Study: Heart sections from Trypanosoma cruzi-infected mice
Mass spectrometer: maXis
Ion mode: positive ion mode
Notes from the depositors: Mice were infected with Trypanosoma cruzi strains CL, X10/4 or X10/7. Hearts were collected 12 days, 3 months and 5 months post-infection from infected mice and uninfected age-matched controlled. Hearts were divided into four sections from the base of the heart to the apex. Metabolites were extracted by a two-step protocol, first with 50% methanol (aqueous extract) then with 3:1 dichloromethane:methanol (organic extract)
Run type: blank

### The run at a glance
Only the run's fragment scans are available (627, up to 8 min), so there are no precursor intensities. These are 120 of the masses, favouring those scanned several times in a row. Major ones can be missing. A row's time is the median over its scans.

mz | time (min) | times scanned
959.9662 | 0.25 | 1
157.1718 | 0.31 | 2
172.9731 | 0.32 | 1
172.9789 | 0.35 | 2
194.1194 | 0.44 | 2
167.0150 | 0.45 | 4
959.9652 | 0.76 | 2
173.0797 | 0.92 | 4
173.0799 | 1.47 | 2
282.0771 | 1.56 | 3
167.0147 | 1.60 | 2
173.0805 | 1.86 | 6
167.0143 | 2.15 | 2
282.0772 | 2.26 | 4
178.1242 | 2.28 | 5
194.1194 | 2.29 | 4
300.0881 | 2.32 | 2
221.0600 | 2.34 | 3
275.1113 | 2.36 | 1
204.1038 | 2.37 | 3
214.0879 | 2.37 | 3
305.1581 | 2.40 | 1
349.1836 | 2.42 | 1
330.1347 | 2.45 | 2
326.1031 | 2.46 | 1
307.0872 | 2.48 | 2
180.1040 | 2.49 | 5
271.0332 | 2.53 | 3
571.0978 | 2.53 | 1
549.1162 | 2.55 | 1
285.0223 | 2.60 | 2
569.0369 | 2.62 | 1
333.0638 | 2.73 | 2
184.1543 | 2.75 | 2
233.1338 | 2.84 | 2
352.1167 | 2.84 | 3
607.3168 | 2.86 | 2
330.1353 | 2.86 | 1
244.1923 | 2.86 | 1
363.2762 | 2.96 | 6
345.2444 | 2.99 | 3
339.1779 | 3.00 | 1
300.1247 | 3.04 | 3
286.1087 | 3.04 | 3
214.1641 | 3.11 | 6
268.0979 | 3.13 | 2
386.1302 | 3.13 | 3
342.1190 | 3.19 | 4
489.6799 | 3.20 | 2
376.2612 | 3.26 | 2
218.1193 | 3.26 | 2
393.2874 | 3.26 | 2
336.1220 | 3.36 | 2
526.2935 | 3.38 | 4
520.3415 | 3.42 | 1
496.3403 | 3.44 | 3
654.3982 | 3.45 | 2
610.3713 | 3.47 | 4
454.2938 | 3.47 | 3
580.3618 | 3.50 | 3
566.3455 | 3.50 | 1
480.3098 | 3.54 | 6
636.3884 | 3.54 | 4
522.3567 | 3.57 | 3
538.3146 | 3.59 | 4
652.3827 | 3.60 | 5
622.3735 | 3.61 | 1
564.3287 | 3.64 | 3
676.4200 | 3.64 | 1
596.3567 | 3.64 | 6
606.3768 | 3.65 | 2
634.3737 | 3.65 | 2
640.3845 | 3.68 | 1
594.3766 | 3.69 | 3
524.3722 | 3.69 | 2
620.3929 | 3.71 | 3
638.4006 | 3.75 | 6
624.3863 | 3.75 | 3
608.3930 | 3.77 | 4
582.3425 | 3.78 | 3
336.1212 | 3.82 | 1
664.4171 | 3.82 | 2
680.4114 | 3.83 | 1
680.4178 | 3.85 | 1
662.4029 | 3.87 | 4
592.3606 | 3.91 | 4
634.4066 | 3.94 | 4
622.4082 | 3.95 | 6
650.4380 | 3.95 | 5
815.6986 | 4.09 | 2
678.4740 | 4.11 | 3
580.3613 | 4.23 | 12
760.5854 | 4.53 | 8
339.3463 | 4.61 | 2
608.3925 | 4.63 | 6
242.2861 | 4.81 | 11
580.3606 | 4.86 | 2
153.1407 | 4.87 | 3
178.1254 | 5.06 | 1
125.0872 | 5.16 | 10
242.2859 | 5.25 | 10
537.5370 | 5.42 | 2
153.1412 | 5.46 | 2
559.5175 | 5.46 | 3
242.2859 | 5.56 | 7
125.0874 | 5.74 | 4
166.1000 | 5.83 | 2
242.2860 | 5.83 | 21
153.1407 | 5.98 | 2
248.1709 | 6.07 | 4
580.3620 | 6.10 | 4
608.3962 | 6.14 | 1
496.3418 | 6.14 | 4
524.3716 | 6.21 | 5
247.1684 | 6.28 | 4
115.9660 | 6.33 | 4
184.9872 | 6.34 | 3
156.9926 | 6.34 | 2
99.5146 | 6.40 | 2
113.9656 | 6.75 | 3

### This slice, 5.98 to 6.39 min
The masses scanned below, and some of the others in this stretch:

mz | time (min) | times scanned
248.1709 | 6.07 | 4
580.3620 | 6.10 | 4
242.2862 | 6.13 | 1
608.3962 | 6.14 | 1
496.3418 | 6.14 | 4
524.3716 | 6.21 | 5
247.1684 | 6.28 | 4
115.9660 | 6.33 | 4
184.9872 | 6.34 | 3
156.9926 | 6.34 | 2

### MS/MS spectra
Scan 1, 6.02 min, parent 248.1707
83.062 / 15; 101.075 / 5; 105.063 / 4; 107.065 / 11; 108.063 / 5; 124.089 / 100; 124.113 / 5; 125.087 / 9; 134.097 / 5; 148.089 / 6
Best ion formula, uncertain: C12H19N6+. What was isolated is the M+1 isotope of that ion.

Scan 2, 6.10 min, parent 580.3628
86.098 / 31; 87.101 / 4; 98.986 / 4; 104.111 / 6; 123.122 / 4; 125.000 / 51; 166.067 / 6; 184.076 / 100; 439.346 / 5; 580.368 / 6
Ion C28H55NO9P+, likely [M+H]+ of C28H54NO9P; structure open. Likely class: Glycerophospholipids.
Annotated peaks:
- 86.098 = C5H12N+
- 125.000 = C2H6O4P+
- 184.076 = C12H10NO+
- 439.346 = C26H47O5+
- 580.368 = C28H55NO9P+ (precursor)

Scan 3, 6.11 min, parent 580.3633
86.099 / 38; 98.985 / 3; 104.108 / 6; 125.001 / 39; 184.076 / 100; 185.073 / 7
Ion C28H55NO9P+, likely [M+H]+ of C28H54NO9P; structure open. Likely class: Glycerophospholipids.
Annotated peaks:
- 104.108 = C5H14NO+
- 125.001 = C2H6O4P+
- 184.076 = C12H10NO+

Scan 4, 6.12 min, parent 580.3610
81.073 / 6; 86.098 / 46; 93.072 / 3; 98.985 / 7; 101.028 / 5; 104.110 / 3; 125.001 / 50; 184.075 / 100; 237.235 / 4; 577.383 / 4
Ion C28H55NO9P+, likely [M+H]+ of C28H54NO9P; structure open.
Annotated peaks:
- 86.098 = C5H12N+
- 98.985 = H4O4P+
- 125.001 = C2H6O4P+

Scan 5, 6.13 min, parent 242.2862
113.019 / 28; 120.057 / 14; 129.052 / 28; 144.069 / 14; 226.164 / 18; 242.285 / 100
Best ion formula, uncertain: C16H36N+. A better scan would help confirm this.

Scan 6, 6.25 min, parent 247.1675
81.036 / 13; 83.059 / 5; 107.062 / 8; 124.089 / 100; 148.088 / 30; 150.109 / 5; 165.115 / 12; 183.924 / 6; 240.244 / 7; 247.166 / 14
Composition C12H19N6+; not identified further. A better scan would help confirm this. Much of the strong signal is not assigned to this ion.

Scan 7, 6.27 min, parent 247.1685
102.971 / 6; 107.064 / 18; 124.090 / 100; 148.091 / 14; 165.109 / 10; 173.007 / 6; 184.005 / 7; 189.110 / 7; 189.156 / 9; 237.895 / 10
Composition C12H19N6+; not identified further. A better scan would help confirm this. Much of the strong signal is not assigned to this ion.

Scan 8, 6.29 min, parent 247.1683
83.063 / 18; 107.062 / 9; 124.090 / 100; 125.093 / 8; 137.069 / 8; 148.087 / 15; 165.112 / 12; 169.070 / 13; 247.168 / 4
Best ion formula, uncertain: C12H19N6+. A better scan would help confirm this. Much of the strong signal is not assigned to this ion.

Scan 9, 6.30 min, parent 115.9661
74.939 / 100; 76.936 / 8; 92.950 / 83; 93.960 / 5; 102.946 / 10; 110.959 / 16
Reads as inorganic or metal-containing ion.

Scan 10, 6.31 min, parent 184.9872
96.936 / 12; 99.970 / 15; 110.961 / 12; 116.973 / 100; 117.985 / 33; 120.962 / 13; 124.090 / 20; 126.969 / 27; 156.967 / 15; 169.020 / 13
Reads as inorganic or metal-containing ion. A better scan would help confirm this.

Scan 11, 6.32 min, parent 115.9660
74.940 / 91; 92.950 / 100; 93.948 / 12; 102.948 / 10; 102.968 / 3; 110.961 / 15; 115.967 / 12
Reads as inorganic or metal-containing ion.

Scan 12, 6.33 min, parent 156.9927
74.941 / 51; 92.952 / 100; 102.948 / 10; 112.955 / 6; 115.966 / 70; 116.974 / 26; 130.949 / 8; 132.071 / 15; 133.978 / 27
Reads as inorganic or metal-containing ion.

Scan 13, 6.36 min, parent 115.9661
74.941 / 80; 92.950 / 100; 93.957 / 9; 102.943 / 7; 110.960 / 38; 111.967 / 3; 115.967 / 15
Reads as inorganic or metal-containing ion.

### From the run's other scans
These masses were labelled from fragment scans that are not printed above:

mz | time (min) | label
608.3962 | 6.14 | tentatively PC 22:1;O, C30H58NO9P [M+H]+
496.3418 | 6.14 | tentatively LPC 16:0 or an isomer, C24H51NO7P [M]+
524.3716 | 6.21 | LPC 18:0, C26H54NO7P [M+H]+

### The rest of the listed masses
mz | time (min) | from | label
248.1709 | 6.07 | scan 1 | perhaps an isotope peak of C12H19N6+
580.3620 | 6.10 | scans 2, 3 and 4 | probably C28H54NO9P [M+H]+
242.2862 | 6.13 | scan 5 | tentatively C16H36N+
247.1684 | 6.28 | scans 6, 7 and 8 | probably C12H19N6+ (the spectrum may be mixed)
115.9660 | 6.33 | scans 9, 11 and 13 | probably an inorganic or metal-containing ion
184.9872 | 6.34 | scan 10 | probably an inorganic or metal-containing ion
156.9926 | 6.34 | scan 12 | probably an inorganic or metal-containing ion